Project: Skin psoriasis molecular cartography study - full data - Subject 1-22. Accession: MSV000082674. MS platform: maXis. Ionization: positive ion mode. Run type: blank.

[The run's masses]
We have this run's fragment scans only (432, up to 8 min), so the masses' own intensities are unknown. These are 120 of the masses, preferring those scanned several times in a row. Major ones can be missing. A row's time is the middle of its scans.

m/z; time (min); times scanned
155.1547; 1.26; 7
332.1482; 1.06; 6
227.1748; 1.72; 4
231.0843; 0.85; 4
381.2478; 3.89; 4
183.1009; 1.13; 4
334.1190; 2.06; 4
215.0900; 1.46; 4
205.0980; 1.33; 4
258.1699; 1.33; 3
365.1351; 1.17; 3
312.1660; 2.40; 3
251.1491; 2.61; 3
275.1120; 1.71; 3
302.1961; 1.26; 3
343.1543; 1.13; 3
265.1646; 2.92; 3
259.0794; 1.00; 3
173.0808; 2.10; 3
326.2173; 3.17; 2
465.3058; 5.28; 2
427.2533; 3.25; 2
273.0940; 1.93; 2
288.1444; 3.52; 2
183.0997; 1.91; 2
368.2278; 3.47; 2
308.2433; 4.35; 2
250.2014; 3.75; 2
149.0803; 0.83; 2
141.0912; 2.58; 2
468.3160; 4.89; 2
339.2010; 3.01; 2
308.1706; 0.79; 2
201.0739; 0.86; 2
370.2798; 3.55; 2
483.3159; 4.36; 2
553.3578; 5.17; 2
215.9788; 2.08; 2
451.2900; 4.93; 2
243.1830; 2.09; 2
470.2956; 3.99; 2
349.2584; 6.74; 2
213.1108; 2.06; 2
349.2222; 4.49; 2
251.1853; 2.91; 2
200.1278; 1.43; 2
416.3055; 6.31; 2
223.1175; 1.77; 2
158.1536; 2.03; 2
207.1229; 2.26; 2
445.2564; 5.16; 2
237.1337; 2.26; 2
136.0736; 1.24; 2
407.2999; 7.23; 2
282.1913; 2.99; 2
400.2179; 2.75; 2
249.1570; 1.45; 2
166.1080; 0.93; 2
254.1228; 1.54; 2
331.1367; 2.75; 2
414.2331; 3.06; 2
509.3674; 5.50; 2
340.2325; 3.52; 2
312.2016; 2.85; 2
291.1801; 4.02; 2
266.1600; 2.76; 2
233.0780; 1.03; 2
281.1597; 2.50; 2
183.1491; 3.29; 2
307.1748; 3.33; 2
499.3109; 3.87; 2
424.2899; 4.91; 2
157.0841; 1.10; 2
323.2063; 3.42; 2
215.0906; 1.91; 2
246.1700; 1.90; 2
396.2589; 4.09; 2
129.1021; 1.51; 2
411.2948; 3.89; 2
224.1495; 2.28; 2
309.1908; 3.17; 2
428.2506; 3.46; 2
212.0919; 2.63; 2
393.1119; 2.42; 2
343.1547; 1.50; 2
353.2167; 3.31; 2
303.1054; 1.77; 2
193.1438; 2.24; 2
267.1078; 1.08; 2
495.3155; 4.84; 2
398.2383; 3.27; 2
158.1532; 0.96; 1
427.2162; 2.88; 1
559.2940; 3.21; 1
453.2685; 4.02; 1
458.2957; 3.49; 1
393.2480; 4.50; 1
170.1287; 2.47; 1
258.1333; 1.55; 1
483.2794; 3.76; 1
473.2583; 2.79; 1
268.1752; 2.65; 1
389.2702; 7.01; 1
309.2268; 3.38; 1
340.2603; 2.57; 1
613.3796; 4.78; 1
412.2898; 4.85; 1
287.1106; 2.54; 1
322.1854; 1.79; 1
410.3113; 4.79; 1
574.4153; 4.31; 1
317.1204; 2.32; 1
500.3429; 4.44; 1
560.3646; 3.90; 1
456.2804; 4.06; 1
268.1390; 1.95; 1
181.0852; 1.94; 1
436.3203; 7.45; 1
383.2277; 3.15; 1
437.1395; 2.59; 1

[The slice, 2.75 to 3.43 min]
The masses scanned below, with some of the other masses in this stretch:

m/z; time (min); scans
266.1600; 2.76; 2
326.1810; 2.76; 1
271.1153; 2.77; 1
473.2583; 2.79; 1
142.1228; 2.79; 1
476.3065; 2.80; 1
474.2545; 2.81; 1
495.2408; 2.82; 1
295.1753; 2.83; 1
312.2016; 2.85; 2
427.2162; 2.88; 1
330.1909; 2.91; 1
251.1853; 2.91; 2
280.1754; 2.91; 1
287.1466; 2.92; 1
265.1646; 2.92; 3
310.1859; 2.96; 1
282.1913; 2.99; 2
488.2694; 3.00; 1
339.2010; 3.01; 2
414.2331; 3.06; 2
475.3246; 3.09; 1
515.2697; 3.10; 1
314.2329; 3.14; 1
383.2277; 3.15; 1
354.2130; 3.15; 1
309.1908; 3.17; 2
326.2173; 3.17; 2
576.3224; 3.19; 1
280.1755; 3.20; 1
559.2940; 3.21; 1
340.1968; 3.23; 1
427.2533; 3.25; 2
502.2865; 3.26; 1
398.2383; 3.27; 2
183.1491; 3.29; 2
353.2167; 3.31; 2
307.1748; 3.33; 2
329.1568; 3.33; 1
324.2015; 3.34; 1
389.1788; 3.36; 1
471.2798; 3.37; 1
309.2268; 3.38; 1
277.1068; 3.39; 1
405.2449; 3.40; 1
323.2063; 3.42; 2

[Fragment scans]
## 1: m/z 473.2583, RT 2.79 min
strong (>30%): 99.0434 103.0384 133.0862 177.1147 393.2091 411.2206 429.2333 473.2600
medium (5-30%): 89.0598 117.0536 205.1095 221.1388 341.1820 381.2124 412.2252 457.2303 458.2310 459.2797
Best ion formula, uncertain: C20H41O12+.
Annotated peaks:
89.0598 C4H9O2+
99.0434 C5H7O2+
103.0384 C4H7O3+
117.0536 C5H9O3+
133.0862 C6H13O3+
221.1388 C10H21O5+
341.1820 C14H29O9+ (C6H12O3 lost)
381.2124 C17H33O9+ (C3H8O3 lost)
393.2091 C18H33O9+
411.2206 C18H35O10+ (C2H6O2 lost)
429.2333 C18H37O11+ (C2H4O lost)
457.2303 C19H37O12+ (CH4 lost)
473.2600 C20H41O12+ precursor

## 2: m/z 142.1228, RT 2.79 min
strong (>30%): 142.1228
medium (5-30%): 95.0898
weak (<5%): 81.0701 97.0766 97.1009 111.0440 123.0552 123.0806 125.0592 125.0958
Composition C8H16NO+; not identified further.

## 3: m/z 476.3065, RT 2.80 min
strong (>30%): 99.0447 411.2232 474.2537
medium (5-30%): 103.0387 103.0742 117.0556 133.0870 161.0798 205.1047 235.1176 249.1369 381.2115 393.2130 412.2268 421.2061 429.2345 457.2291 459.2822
Best ion formula, uncertain: C20H46NO11+. A better scan would help confirm this. Much of the strong signal is not assigned to this ion.

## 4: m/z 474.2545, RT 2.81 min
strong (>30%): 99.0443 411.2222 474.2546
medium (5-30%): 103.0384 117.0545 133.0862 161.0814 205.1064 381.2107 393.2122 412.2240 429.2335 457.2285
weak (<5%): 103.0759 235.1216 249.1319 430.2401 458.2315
Likely formula C19H36O12 ([M+NH4]+, ion C19H40NO12+). Class: Carboxylic acids and derivatives.
Annotated peaks:
99.0443 C5H7O2+
103.0384 C4H7O3+
103.0759 C5H11O2+
117.0545 C5H9O3+
133.0862 C6H13O3+
161.0814 C7H13O4+
205.1064 C9H17O5+
249.1319 C11H21O6+
381.2107 C17H33O9+ (C2H7NO3 lost)
393.2122 C18H33O9+
411.2222 C18H35O10+ (CH5NO2 lost)
429.2335 C18H37O11+ (CH3NO lost)
457.2285 C19H37O12+ (NH3 lost)
474.2546 C19H40NO12+ precursor

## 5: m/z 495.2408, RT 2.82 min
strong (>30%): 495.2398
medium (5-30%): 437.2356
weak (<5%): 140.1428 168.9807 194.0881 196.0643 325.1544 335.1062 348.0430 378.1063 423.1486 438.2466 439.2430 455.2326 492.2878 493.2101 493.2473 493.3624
Best ion formula, uncertain: C20H40NaO12+. This ion alone may not settle the call.
Annotated peaks:
423.1486 C15H28NaO12+ (C5H12 lost)
495.2398 C20H40NaO12+ precursor

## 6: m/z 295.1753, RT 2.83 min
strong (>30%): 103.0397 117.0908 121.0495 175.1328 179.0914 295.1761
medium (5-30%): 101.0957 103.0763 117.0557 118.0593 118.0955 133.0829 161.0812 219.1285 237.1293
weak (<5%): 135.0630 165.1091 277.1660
Likely formula C13H26O7 ([M+H]+, ion C13H27O7+).
Annotated peaks:
101.0957 C6H13O+ (C7H14O6 lost)
103.0397 C4H7O3+ (C9H20O4 lost)
103.0763 C5H11O2+ (C8H16O5 lost)
117.0557 C5H9O3+ (C8H18O4 lost)
117.0908 C6H13O2+ (C7H14O5 lost)
121.0495 C4H9O4+ (C9H18O3 lost)
161.0812 C7H13O4+ (C6H14O3 lost)
175.1328 C9H19O3+ (C4H8O4 lost)
179.0914 C7H15O5+ (C6H12O2 lost)
277.1660 C13H25O6+ (H2O lost)
295.1761 C13H27O7+ precursor

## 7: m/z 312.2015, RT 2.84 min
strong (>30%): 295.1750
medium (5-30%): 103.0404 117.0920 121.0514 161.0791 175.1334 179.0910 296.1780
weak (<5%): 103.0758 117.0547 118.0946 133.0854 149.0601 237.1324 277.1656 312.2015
Elutes with scan 6, and together they fit one molecule, C13H26O7, as [M+H]+ there and [M+NH4]+ here. That would make the ion C13H30NO7+.
Annotated peaks:
103.0758 C5H11O2+
117.0920 C6H13O2+ (C7H17NO5 lost)
175.1334 C9H19O3+ (C4H11NO4 lost)
179.0910 C7H15O5+ (C6H15NO2 lost)
237.1324 C10H21O6+ (C3H9NO lost)
295.1750 C13H27O7+ (NH3 lost)
312.2015 C13H30NO7+ precursor

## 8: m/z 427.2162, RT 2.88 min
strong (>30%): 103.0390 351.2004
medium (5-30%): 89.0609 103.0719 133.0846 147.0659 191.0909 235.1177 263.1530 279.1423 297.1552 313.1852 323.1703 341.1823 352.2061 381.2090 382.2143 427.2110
Best ion formula, uncertain: C18H35O11+.
Ranked candidates for C18H34O11 [M+H]+:
O=C(O)CCOCCOCCOCCOCCOCCOCCOCCC(=O)O (0.20)
COC(=O)CCOCCOCCOCCOCCOCCOCCOCC(=O)O (0.16)
CC(=O)OCCOCCOCCOCCOCCOCCOCCOCC(=O)O (0.13)
other (0.51)
Annotated peaks:
89.0609 C4H9O2+
103.0390 C4H7O3+
133.0846 C6H13O3+
147.0659 C6H11O4+
191.0909 C8H15O5+
235.1177 C10H19O6+ (C8H16O5 lost)
279.1423 C12H23O7+ (C6H12O4 lost)
297.1552 C12H25O8+ (C6H10O3 lost)
313.1852 C13H29O8+ (C5H6O3 lost)
323.1703 C14H27O8+ (C4H8O3 lost)
341.1823 C14H29O9+ (C4H6O2 lost)
351.2004 C16H31O8+ (C2H4O3 lost)
381.2090 C17H33O9+ (CH2O2 lost)

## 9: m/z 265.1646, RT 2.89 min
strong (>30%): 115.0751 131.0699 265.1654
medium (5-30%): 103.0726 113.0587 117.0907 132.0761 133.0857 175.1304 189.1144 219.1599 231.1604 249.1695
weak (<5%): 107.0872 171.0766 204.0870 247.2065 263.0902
Composition C12H25O6+; not identified further.
Annotated peaks:
113.0587 C6H9O2+
115.0751 C6H11O2+ (C6H14O4 lost)
117.0907 C6H13O2+ (C6H12O4 lost)
131.0699 C6H11O3+ (C6H14O3 lost)
133.0857 C6H13O3+ (C6H12O3 lost)
219.1599 C11H23O4+ (CH2O2 lost)
265.1654 C12H25O6+ precursor

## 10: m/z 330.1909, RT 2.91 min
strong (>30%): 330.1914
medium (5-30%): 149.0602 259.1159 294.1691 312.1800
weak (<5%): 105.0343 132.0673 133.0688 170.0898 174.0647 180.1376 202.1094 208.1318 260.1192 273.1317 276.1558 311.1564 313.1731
Composition C16H28NO6+; not identified further.
Annotated peaks:
105.0343 C7H5O+
149.0602 C9H9O2+
180.1376 C11H18NO+ (C5H10O5 lost)
208.1318 C12H18NO2+ (C4H10O4 lost)
259.1159 C12H19O6+ (C4H9N lost)
273.1317 C13H21O6+ (C3H7N lost)
294.1691 C16H24NO4+ (2 H2O lost)
312.1800 C16H26NO5+ (H2O lost)
330.1914 C16H28NO6+ precursor

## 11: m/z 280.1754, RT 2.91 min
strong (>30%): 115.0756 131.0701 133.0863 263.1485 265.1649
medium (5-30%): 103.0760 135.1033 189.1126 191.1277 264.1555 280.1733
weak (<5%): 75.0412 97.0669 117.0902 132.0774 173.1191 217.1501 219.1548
Likely formula C12H22O6 ([M+NH4]+, ion C12H26NO6+).
Annotated peaks:
103.0760 C5H11O2+ (C7H15NO4 lost)
115.0756 C6H11O2+ (C6H15NO4 lost)
117.0902 C6H13O2+ (C6H13NO4 lost)
131.0701 C6H11O3+ (C6H15NO3 lost)
133.0863 C6H13O3+ (C6H13NO3 lost)
189.1126 C9H17O4+ (C3H9NO2 lost)
191.1277 C9H19O4+ (C3H7NO2 lost)
263.1485 C12H23O6+ (NH3 lost)
280.1733 C12H26NO6+ precursor

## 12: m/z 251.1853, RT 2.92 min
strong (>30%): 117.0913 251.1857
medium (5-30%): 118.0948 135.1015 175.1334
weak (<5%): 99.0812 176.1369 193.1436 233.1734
Likely formula C12H26O5 ([M+H]+, ion C12H27O5+). Class: Organooxygen compounds.
Ranked candidates for C12H26O5 [M+H]+:
CC(O)COCC(C)OC(C)COCC(C)O (0.29)
Tetrapropylene glycol, CC(O)COC(C)COC(C)COC(C)CO (0.18)
CC(O)COC(C)COCC(C)OCC(C)O (0.17)
1-[2-[2-(2-hydroxypropoxy)propoxy]propoxy]propan-2-ol, CC(O)COCC(C)OCC(C)OCC(C)O (0.09)
3-[3-[3-(3-hydroxypropoxy)propoxy]propoxy]propan-1-ol, OCCCOCCCOCCCOCCCO (0.09)
other (0.18)
Annotated peaks:
99.0812 C6H11O+
117.0913 C6H13O2+ (C6H14O3 lost)
135.1015 C6H15O3+ (C6H12O2 lost)
175.1334 C9H19O3+ (C3H8O2 lost)
193.1436 C9H21O4+ (C3H6O lost)
233.1734 C12H25O4+ (H2O lost)
251.1857 C12H27O5+ precursor

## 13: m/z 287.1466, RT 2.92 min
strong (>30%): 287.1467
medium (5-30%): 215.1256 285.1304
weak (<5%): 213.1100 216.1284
Best ion formula, uncertain: C12H24NaO6+.
Annotated peaks:
213.1100 C9H18NaO4+ (C3H6O2 lost)
215.1256 C9H20NaO4+ (C3H4O2 lost)
287.1467 C12H24NaO6+ precursor

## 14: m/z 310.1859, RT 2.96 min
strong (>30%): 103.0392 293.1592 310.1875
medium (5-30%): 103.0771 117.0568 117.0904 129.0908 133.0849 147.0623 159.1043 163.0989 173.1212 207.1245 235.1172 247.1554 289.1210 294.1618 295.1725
Losses from the precursor: NH3 to 293.1592. Formula candidates: C13H28NO7+ 0.68. If right, neutral C13H24O7, [M+NH4]+. If C13H28NO7+: fragment formulas: 293.1592 C13H25O7+, 247.1554 C12H23O5+, 235.1172 C10H19O6+, 133.0849 C6H13O3+, 129.0908 C7H13O2+, 117.0904 C6H13O2+, 103.0392 C4H7O3+.

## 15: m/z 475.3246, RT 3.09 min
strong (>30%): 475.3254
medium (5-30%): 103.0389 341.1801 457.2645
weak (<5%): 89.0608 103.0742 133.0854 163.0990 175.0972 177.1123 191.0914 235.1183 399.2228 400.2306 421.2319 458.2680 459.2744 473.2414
Fragments with one fitting formula: 103.0389 C4H7O3+, 89.0608 C4H9O2+.

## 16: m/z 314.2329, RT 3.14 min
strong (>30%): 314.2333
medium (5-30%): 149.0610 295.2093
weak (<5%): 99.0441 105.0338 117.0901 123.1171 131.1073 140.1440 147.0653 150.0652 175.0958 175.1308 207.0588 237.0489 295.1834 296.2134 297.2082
Best ion formula, uncertain: C17H32NO4+. This spectrum alone may not be enough to confirm it.

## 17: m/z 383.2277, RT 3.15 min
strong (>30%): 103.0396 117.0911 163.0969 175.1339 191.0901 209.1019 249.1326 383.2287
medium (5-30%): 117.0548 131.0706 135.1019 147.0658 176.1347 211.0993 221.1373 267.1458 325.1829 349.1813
Formula candidates: C17H35O9+ 0.66. If right, neutral C17H34O9, [M+H]+. If C17H35O9+: fragments: 325.1829 C14H29O8+, 249.1326 C11H21O6+, 221.1373 C10H21O5+, 209.1019 C8H17O6+, 191.0901 C8H15O5+, 175.1339 C9H19O3+, 163.0969 C7H15O4+, 147.0658 C6H11O4+, 135.1019 C6H15O3+, 131.0706 C6H11O3+, 117.0911 C6H13O2+, 117.0548 C5H9O3+, 103.0396 C4H7O3+.

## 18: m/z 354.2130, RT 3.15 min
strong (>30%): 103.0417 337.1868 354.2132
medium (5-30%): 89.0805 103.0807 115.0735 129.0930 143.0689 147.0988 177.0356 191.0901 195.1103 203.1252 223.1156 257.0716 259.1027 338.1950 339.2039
Losses from the precursor: NH3 to 337.1868.

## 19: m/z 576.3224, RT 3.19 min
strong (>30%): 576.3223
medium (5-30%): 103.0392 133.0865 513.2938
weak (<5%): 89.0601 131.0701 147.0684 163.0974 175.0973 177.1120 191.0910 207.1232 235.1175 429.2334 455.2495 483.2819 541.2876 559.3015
Fragments with one fitting formula: 133.0865 C6H13O3+, 103.0392 C4H7O3+, 89.0601 C4H9O2+. Formula candidates: C24H50NO14+ 0.09.

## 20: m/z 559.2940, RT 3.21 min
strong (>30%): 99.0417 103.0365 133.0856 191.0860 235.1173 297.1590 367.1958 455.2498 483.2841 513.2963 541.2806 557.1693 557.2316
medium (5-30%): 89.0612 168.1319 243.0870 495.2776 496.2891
Losses from the precursor: H2O to 541.2806, CH2O2 + H2O to 495.2776.

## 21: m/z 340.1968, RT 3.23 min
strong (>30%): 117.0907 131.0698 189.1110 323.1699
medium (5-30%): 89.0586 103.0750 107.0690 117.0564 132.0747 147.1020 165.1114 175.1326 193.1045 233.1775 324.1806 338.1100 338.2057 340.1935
Best ion formula, uncertain: C14H30NO8+. This ion alone may not settle the call.
Annotated peaks:
89.0586 C4H9O2+
103.0750 C5H11O2+
107.0690 C4H11O3+
117.0907 C6H13O2+
131.0698 C6H11O3+
147.1020 C7H15O3+ (C7H15NO5 lost)
165.1114 C7H17O4+ (C7H13NO4 lost)
175.1326 C9H19O3+ (C5H11NO5 lost)
189.1110 C9H17O4+ (C5H13NO4 lost)
323.1699 C14H27O8+ (NH3 lost)
340.1935 C14H30NO8+ precursor

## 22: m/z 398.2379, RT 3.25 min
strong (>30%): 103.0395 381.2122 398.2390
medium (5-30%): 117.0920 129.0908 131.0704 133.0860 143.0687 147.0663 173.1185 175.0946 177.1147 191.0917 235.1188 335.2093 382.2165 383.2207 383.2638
Losses from the precursor: NH3 to 381.2122. Formula candidates: C17H36NO9+ 0.65. If right, neutral C17H32O9, [M+NH4]+. If C17H36NO9+: assigned product ions: 381.2122 C17H33O9+, 235.1188 C10H19O6+, 191.0917 C8H15O5+, 133.0860 C6H13O3+, 131.0704 C6H11O3+, 129.0908 C7H13O2+, 117.0920 C6H13O2+, 103.0395 C4H7O3+.

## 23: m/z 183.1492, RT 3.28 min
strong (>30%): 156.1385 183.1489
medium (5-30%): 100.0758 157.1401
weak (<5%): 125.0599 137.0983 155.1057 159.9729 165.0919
Best ion formula, uncertain: C10H19N2O+. This spectrum alone may not be enough to confirm it.
Annotated peaks:
100.0758 C5H10NO+ (C5H9N lost)
156.1385 C9H18NO+ (HCN lost)
183.1489 C10H19N2O+ precursor

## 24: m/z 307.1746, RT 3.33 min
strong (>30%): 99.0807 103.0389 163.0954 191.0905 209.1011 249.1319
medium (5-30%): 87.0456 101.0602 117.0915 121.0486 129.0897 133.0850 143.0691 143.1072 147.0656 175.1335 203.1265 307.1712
Likely formula C14H26O7 ([M+H]+, ion C14H27O7+).
Annotated peaks:
99.0807 C6H11O+
101.0602 C5H9O2+
103.0389 C4H7O3+
117.0915 C6H13O2+ (C8H14O5 lost)
121.0486 C4H9O4+ (C10H18O3 lost)
129.0897 C7H13O2+ (C7H14O5 lost)
133.0850 C6H13O3+ (C8H14O4 lost)
143.0691 C7H11O3+ (C7H16O4 lost)
143.1072 C8H15O2+ (C6H12O5 lost)
147.0656 C6H11O4+ (C8H16O3 lost)
163.0954 C7H15O4+ (C7H12O3 lost)
175.1335 C9H19O3+ (C5H8O4 lost)
191.0905 C8H15O5+ (C6H12O2 lost)
203.1265 C10H19O4+ (C4H8O3 lost)
209.1011 C8H17O6+ (C6H10O lost)
249.1319 C11H21O6+ (C3H6O lost)
307.1712 C14H27O7+ precursor

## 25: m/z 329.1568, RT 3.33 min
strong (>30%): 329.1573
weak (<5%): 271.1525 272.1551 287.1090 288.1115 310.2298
Elutes with scan 24, and the two masses fit one molecule, C14H26O7, as [M+H]+ there and [M+Na]+ here. So this ion is probably C14H26NaO7+.
Annotated peaks:
287.1090 C11H20NaO7+ (C3H6 lost)
329.1573 C14H26NaO7+ precursor

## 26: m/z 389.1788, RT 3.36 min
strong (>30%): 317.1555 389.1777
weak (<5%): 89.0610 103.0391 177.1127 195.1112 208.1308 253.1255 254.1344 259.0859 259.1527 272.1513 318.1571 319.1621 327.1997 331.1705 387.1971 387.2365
Likely formula C16H30O9 ([M+Na]+, ion C16H30NaO9+). A better scan would help confirm this.
Ranked candidates for C16H30O9 [M+Na]+:
C=COCCOCCOCCOCCOCCOCCOCC(=O)O (0.12)
other (0.88)
Annotated peaks:
103.0391 C4H7O3+
317.1555 C13H26NaO7+ (C3H4O2 lost)
331.1705 C14H28NaO7+ (C2H2O2 lost)
389.1777 C16H30NaO9+ precursor

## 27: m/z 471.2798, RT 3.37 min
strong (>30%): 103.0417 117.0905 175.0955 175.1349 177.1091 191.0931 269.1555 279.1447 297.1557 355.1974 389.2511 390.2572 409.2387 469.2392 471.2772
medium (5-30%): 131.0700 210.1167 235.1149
Best ion formula, uncertain: C21H43O11+. Much of the strong signal is not assigned to this ion.

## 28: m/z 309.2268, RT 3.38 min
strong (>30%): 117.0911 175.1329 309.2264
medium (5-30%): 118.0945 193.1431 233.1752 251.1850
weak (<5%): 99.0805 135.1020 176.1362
Tentatively PPG (5), CC(O)COC(C)COC(C)COC(C)COC(C)CO or a related isomer (C15H32O6, [M+H]+). Class: Organooxygen compounds.
Ranked candidates for C15H32O6 [M+H]+:
PPG (5), CC(O)COC(C)COC(C)COC(C)COC(C)CO (0.20)
OCCCOCCCOCCCOCCCOCCCO (0.10)
CC(O)COCC(C)OC(C)COCC(C)OC(C)CO (0.08)
CC(O)COC(C)COCC(C)OCC(C)OCC(C)O (0.05)
CC(O)COCC(C)OCC(C)OCC(C)OCC(C)O (in silico) (0.03)
other (0.54)
Annotated peaks:
99.0805 C6H11O+
117.0911 C6H13O2+ (C9H20O4 lost)
175.1329 C9H19O3+ (C6H14O3 lost)
193.1431 C9H21O4+ (C6H12O2 lost)
233.1752 C12H25O4+ (C3H8O2 lost)
251.1850 C12H27O5+ (C3H6O lost)
309.2264 C15H33O6+ precursor

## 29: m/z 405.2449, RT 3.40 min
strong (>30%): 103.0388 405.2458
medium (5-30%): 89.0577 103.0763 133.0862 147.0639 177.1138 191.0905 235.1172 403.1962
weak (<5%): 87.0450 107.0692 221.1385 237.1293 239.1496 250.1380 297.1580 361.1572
Fragments with one fitting formula: 107.0692 C4H11O3+, 103.0763 C5H11O2+, 103.0388 C4H7O3+, 87.0450 C4H7O2+.

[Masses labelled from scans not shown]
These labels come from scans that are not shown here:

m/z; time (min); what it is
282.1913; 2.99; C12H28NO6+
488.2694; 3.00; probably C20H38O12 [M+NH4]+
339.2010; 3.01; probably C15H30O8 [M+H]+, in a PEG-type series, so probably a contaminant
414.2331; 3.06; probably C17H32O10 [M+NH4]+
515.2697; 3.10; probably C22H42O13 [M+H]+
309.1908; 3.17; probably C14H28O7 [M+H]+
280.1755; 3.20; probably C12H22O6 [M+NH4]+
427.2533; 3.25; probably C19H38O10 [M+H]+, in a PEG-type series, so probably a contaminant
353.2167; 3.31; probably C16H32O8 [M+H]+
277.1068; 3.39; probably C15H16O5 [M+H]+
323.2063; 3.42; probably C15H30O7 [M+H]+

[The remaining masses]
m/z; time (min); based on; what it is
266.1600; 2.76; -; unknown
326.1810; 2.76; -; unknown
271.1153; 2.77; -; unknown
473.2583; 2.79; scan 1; tentatively C20H41O12+
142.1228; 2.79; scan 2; probably C8H16NO+
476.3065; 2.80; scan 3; tentatively C20H46NO11+ (the spectrum may be mixed)
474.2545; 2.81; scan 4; probably C19H36O12 [M+NH4]+
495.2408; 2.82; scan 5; tentatively C20H40NaO12+
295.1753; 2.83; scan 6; probably C13H26O7 [M+H]+, in a PEG-type series, so probably a contaminant
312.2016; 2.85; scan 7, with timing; probably [M+NH4]+ of the molecule that gives 295.1753 (C13H26O7), in a PEG-type series, so probably a contaminant
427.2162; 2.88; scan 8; tentatively C18H35O11+
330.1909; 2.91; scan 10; C16H28NO6+
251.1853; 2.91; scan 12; probably C12H26O5 [M+H]+
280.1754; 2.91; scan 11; probably C12H22O6 [M+NH4]+
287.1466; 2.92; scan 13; tentatively C12H24NaO6+
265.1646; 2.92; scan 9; C12H25O6+
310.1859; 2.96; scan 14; unknown
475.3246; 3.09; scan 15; unknown
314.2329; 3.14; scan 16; tentatively C17H32NO4+
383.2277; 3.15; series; likely an ethoxylated polymer, one of a series 44.026 Da apart in neutral mass
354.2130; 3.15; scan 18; unknown
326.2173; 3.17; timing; probably [M+NH4]+ of the molecule that gives 309.1908 (C14H28O7)
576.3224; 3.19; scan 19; unknown
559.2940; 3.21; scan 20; unknown
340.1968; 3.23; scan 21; tentatively C14H30NO8+
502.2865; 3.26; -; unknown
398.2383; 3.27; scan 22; unknown
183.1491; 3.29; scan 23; tentatively C10H19N2O+
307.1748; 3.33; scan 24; probably C14H26O7 [M+H]+
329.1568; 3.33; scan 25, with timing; probably [M+Na]+ of the molecule that gives 307.1748 (C14H26O7)
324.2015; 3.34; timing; probably [M+NH4]+ of the molecule that gives 307.1748 (C14H26O7)
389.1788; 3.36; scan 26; probably C16H30O9 [M+Na]+
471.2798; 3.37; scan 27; tentatively C21H43O11+ (the spectrum may be mixed), in a PEG-type series, so probably a contaminant
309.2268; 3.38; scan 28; tentatively PPG (5) or an isomer, C15H32O6 [M+H]+, usually a lab contaminant
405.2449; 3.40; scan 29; unknown

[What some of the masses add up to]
- At 2.83 min, 2 masses probably come from one molecule, C13H26O7, in a PEG-type series, so probably a contaminant: 295.1753 [M+H]+ and 312.2016 [M+NH4]+.
- At 3.17 min, 2 masses probably come from one molecule, C14H28O7: 309.1908 [M+H]+ and 326.2173 [M+NH4]+.
- At 3.33 min, 3 masses probably come from one molecule, C14H26O7: 307.1748 [M+H]+, 329.1568 [M+Na]+ and 324.2015 [M+NH4]+.